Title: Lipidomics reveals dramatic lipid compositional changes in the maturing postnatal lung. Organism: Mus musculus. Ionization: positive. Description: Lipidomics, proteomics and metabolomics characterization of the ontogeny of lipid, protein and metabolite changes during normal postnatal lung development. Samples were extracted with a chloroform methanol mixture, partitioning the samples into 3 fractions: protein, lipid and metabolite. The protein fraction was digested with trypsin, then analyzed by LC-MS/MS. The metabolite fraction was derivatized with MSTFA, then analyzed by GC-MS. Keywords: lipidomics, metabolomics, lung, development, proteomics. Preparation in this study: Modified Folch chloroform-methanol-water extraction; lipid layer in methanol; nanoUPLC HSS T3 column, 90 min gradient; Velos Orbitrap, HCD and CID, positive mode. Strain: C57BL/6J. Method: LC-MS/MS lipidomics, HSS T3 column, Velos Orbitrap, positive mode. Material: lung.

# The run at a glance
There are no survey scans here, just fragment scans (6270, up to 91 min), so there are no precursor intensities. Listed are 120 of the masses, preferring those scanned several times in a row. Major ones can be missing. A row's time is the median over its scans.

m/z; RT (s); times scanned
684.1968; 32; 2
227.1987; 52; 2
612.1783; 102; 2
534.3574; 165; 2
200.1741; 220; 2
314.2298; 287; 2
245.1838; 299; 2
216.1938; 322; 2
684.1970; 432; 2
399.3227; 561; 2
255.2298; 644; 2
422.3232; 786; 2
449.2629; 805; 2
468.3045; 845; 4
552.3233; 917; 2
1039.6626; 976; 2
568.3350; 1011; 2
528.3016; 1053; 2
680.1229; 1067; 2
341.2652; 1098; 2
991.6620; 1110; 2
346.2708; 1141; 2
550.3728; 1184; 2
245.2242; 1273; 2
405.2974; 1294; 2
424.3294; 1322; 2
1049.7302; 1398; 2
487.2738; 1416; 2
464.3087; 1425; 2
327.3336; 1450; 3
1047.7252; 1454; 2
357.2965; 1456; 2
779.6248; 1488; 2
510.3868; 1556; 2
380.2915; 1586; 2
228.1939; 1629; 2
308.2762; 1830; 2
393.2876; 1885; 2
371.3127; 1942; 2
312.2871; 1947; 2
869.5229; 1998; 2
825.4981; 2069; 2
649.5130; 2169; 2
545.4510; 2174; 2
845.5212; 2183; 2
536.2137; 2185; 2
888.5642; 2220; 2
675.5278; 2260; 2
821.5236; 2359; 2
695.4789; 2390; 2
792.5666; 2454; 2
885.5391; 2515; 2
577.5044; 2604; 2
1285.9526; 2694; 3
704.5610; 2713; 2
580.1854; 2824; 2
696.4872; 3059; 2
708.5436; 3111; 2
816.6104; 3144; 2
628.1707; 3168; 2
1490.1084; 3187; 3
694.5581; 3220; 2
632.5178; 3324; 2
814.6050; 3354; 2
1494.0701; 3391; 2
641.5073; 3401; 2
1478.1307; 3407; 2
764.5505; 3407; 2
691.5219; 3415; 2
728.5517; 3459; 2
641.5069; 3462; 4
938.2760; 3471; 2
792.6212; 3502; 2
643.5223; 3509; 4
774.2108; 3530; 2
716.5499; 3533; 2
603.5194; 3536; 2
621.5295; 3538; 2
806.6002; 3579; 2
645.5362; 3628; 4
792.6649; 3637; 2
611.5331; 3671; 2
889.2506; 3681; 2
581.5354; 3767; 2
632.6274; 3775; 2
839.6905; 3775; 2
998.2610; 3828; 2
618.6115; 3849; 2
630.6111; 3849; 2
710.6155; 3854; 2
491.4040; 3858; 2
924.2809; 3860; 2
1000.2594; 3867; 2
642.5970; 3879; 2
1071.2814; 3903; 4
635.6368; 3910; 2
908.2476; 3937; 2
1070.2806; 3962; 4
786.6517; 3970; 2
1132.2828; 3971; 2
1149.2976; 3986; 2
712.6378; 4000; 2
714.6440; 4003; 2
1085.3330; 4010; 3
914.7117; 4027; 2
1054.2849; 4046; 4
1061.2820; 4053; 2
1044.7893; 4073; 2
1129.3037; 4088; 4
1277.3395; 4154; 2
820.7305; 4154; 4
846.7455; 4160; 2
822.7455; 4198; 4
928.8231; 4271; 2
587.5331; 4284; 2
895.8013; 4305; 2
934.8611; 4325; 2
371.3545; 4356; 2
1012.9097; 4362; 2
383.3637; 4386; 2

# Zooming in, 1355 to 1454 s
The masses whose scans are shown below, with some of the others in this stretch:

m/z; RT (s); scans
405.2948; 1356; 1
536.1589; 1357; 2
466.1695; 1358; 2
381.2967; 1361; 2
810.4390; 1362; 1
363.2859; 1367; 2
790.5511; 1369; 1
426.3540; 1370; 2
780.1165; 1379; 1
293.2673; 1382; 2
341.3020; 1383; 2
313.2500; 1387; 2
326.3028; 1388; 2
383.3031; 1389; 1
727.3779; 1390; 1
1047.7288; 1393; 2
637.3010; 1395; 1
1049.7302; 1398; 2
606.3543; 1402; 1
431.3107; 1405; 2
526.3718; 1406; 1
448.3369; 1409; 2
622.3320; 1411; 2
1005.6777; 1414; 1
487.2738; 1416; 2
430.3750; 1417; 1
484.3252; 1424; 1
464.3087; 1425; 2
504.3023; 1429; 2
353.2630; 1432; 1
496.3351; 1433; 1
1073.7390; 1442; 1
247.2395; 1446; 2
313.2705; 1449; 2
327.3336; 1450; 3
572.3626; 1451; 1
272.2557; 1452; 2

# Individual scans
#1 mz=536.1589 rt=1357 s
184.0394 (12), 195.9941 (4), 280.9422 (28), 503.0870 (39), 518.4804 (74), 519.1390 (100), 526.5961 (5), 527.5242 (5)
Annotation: Likely siloxane background ion. A better scan would help confirm this.

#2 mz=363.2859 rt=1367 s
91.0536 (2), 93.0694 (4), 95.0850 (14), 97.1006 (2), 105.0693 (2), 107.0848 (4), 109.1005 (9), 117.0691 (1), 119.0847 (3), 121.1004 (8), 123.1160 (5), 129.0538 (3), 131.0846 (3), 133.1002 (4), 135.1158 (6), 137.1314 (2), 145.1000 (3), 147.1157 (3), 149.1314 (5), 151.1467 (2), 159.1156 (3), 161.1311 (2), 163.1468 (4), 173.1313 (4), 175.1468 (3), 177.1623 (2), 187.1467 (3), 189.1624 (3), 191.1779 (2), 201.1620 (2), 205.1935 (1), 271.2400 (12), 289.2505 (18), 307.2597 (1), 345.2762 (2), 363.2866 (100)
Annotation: Composition C23H39O3+; not identified further. Class: Glycerolipids.
Peaks: m/z 91.0536 C7H7+; m/z 93.0694 C7H9+; m/z 95.0850 C7H11+; m/z 97.1006 C7H13+; m/z 105.0693 C8H9+; m/z 107.0848 C8H11+; m/z 109.1005 C8H13+; m/z 117.0691 C9H9+; m/z 119.0847 C9H11+; m/z 121.1004 C9H13+; m/z 123.1160 C9H15+; m/z 129.0538 C6H9O3+; m/z 131.0846 C10H11+; m/z 133.1002 C10H13+; m/z 135.1158 C10H15+; m/z 137.1314 C10H17+; m/z 145.1000 C11H13+; m/z 147.1157 C11H15+; m/z 149.1314 C11H17+; m/z 151.1467 C11H19+; m/z 159.1156 C12H15+; m/z 161.1311 C12H17+; m/z 163.1468 C12H19+; m/z 173.1313 C13H17+; m/z 175.1468 C13H19+; m/z 177.1623 C13H21+; m/z 187.1467 C14H19+; m/z 189.1624 C14H21+; m/z 191.1779 C14H23+; m/z 201.1620 C15H21+; m/z 205.1935 C15H25+; m/z 271.2400 C20H31+ loss of C3H8O3; m/z 289.2505 C20H33O+ loss of C3H6O2; m/z 345.2762 C23H37O2+ loss of H2O; m/z 363.2866 precursor

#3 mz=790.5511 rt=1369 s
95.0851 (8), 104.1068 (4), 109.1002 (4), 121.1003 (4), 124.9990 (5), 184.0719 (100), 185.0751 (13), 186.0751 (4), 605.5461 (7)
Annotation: C42H81NO10P+; most likely C42H80NO10P as [M+H]+. No structure assigned.
Peaks: m/z 95.0851 C7H11+; m/z 104.1068 C5H14NO+; m/z 109.1002 C8H13+; m/z 121.1003 C9H13+; m/z 124.9990 C2H6O4P+; m/z 184.0719 C5H15NO4P+; m/z 605.5461 C39H73O4+

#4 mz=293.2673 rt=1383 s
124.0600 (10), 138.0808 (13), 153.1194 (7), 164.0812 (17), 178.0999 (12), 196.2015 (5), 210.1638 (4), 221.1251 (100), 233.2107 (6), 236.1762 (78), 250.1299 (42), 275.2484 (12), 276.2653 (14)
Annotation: Composition C17H33N4+; not identified further. A better scan would help confirm this. Much of the strong signal is not assigned to this ion.

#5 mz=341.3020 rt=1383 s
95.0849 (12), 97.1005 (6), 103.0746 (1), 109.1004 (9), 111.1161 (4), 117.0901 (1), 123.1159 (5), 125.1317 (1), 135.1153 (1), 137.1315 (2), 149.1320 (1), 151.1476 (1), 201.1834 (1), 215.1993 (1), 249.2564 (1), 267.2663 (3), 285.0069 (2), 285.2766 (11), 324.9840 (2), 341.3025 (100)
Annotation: Composition C21H41O3+; not identified further.
Peaks: m/z 95.0849 C7H11+; m/z 97.1005 C7H13+; m/z 103.0746 C5H11O2+; m/z 109.1004 C8H13+; m/z 111.1161 C8H15+; m/z 117.0901 C6H13O2+; m/z 123.1159 C9H15+; m/z 125.1317 C9H17+; m/z 135.1153 C10H15+; m/z 137.1315 C10H17+; m/z 149.1320 C11H17+; m/z 151.1476 C11H19+; m/z 201.1834 C12H25O2+; m/z 215.1993 C13H27O2+; m/z 249.2564 C18H33+ loss of C3H8O3; m/z 267.2663 C18H35O+ loss of C3H6O2; m/z 285.2766 C18H37O2+ loss of C3H4O; m/z 341.3025 precursor

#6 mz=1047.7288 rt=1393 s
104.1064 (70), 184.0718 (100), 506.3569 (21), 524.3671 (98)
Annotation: Composition C52H109N2O14P2+; not identified further.
Peaks: m/z 104.1064 C5H14NO+; m/z 184.0718 C5H15NO4P+; m/z 506.3569 C26H53NO6P+

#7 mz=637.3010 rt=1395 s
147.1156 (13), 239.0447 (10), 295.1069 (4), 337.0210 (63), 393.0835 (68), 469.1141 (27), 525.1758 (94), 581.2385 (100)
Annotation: Ion formula probably C33H51O8P2+.
Peaks: m/z 147.1156 C11H15+; m/z 239.0447 C11H12O4P+; m/z 295.1069 C15H20O4P+; m/z 337.0210 C11H15O8P2+; m/z 393.0835 C15H23O8P2+; m/z 469.1141 C21H27O8P2+; m/z 525.1758 C25H35O8P2+; m/z 581.2385 C29H43O8P2+ loss of C4H8
Possible structures for C33H50O8P2 [M+H]+ (probability): CC(C)(C)c1ccc(OP2(=O)OCC3(CO2)COP(=O)(Oc2ccc(C(C)(C)C)cc2C(C)(C)C)OC3)c(C(C)(C)C)c1, p=28%; other, p=72%

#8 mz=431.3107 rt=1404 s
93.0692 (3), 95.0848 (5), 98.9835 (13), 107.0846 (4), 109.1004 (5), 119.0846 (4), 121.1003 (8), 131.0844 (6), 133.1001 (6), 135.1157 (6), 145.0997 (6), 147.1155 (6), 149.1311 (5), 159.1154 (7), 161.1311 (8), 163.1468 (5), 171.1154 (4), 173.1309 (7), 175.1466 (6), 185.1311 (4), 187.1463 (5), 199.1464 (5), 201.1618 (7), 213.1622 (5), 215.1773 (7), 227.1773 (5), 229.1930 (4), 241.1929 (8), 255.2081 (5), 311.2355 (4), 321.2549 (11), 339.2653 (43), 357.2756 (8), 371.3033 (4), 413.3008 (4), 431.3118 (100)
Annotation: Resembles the [M+H]+ spectrum of MG 18:2 (m/z 355.2843); the precursor differs by +C6H4. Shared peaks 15, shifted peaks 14. Formula C27H42O4, [M+H]+. Treat the relationship as a lead only.
Peaks: m/z 93.0692 C7H9+; m/z 95.0848 C7H11+; m/z 107.0846 C8H11+; m/z 109.1004 C8H13+; m/z 119.0846 C9H11+; m/z 121.1003 C9H13+; m/z 133.1001 C10H13+; m/z 135.1157 C10H15+; m/z 147.1155 C11H15+; m/z 149.1311 C11H17+; m/z 159.1154 C12H15+; m/z 161.1311 C12H17+; m/z 163.1468 C12H19+; m/z 171.1154 C13H15+; m/z 173.1309 C13H17+; m/z 175.1466 C13H19+; m/z 185.1311 C14H17+; m/z 187.1463 C14H19+; m/z 199.1464 C15H19+; m/z 201.1618 C15H21+; m/z 213.1622 C16H21+; m/z 227.1773 C17H23+; m/z 241.1929 C18H25+; m/z 255.2081 C19H27+; m/z 321.2549 C24H33+; m/z 339.2653 C24H35O+ loss of C3H8O3; m/z 357.2756 C24H37O2+ loss of C3H6O2; m/z 413.3008 C27H41O3+ loss of H2O; m/z 431.3118 precursor

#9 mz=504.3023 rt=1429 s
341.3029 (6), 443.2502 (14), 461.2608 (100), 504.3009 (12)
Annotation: Lipid LPE 18:0 (C23H48NO7P, [M+Na]+), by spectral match.
Peaks: m/z 341.3029 C21H41O3+; m/z 443.2502 C21H41NaO6P+ loss of C2H7NO; m/z 461.2608 C21H43NaO7P+ loss of C2H5N; m/z 504.3009 precursor

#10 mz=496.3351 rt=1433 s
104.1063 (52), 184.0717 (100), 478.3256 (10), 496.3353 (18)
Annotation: LPC 16:0, C24H50NO7P, [M+H]+; lysophosphatidylcholine by its class-specific fragments.
Peaks: m/z 104.1063 C5H14NO+; m/z 184.0717 C5H15NO4P+; m/z 478.3256 C24H49NO6P+ loss of H2O; m/z 496.3353 precursor

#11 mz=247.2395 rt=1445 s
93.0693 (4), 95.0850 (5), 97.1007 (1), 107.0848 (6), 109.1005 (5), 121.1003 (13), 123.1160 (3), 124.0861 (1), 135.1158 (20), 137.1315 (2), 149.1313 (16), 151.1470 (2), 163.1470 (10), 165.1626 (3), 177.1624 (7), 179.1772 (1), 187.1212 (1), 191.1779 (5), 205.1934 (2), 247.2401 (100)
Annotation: Composition C18H31+; not identified further.
Peaks: m/z 93.0693 C7H9+; m/z 95.0850 C7H11+; m/z 97.1007 C7H13+; m/z 107.0848 C8H11+; m/z 109.1005 C8H13+; m/z 121.1003 C9H13+; m/z 123.1160 C9H15+; m/z 135.1158 C10H15+; m/z 137.1315 C10H17+; m/z 149.1313 C11H17+ loss of C7H14; m/z 151.1470 C11H19+ loss of C7H12; m/z 163.1470 C12H19+ loss of C6H12; m/z 165.1626 C12H21+ loss of C6H10; m/z 177.1624 C13H21+ loss of C5H10; m/z 179.1772 C13H23+ loss of C5H8; m/z 191.1779 C14H23+ loss of C4H8; m/z 205.1934 C15H25+ loss of C3H6; m/z 247.2401 precursor

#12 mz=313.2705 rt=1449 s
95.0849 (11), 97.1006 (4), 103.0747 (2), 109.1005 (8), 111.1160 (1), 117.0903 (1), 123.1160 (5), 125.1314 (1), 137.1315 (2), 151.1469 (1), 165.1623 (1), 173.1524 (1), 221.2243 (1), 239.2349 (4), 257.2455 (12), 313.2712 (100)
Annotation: Composition C19H37O3+; not identified further.
Peaks: m/z 95.0849 C7H11+; m/z 97.1006 C7H13+; m/z 103.0747 C5H11O2+; m/z 109.1005 C8H13+; m/z 111.1160 C8H15+; m/z 117.0903 C6H13O2+; m/z 123.1160 C9H15+; m/z 125.1314 C9H17+; m/z 137.1315 C10H17+; m/z 151.1469 C11H19+; m/z 165.1623 C12H21+; m/z 173.1524 C10H21O2+; m/z 221.2243 C16H29+ loss of C3H8O3; m/z 239.2349 C16H31O+ loss of C3H6O2; m/z 257.2455 C16H33O2+ loss of C3H4O; m/z 313.2712 precursor

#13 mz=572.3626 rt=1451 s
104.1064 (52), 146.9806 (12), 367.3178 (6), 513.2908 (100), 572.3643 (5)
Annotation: C28H56NNaO7P+; most likely C28H56NO7P as [M+Na]+. No structure assigned.
Peaks: m/z 104.1064 C5H14NO+; m/z 146.9806 C2H5NaO4P+; m/z 367.3178 C23H43O3+; m/z 513.2908 C25H47NaO7P+ loss of C3H9N; m/z 572.3643 precursor

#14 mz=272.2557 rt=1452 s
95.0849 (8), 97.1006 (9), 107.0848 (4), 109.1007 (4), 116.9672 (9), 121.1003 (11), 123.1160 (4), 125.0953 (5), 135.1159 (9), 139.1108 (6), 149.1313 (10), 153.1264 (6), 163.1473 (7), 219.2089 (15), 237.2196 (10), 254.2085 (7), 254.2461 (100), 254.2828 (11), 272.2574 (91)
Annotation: C16H34NO2+; most likely C16H33NO2 as [M+H]+. No structure assigned.
Peaks: m/z 95.0849 C7H11+; m/z 97.1006 C7H13+; m/z 107.0848 C8H11+; m/z 109.1007 C8H13+; m/z 121.1003 C9H13+; m/z 123.1160 C9H15+; m/z 125.0953 C8H13O+; m/z 135.1159 C10H15+; m/z 139.1108 C9H15O+; m/z 149.1313 C11H17+; m/z 219.2089 C16H27+ loss of 2 H2O + NH3; m/z 237.2196 C16H29O+ loss of H2O + NH3; m/z 254.2461 C16H32NO+ loss of H2O; m/z 272.2574 precursor
Possible structures for C16H33NO2 [M+H]+ (probability): 16-aminohexadecanoic acid, NCCCCCCCCCCCCCCCC(=O)O, p=24%; other, p=76%

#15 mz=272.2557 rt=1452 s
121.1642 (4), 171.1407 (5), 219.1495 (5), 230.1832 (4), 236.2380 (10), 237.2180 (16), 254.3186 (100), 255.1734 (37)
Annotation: Ion formula probably C16H34NO2+. Much of the strong signal is not assigned to this ion.

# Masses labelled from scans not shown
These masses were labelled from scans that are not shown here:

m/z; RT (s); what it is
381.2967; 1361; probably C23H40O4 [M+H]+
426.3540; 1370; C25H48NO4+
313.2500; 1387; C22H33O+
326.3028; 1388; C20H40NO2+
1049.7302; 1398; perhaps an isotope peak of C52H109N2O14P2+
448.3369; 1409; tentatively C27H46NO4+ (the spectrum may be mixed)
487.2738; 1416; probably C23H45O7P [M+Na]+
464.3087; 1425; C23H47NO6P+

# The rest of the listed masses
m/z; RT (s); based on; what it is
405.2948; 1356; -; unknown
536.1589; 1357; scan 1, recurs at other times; probably a siloxane background ion (perhaps background, or a peak's tail)
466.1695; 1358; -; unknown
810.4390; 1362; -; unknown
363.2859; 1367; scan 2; C23H39O3+
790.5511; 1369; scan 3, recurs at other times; probably C42H80NO10P [M+H]+ (perhaps background, or a peak's tail)
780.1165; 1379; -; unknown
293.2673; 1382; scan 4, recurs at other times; probably C17H33N4+ (the spectrum may be mixed) (perhaps background, or a peak's tail)
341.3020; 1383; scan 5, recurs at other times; C21H41O3+ (perhaps background, or a peak's tail)
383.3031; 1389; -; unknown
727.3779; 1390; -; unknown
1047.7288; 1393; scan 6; C52H109N2O14P2+
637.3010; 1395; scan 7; tentatively C33H51O8P2+
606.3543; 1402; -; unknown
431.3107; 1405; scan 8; probably C27H42O4 [M+H]+
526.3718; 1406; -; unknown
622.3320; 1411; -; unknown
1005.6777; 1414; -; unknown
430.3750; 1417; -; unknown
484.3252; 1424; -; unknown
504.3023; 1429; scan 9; putatively LPE 18:0, C23H48NO7P [M+Na]+
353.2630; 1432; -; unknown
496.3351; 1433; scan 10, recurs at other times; LPC 16:0, C24H50NO7P [M+H]+ (perhaps background, or a peak's tail)
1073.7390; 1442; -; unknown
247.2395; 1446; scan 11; C18H31+
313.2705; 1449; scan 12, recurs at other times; C19H37O3+ (perhaps background, or a peak's tail)
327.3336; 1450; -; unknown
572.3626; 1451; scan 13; probably C28H56NO7P [M+Na]+
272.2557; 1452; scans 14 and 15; probably C16H33NO2 [M+H]+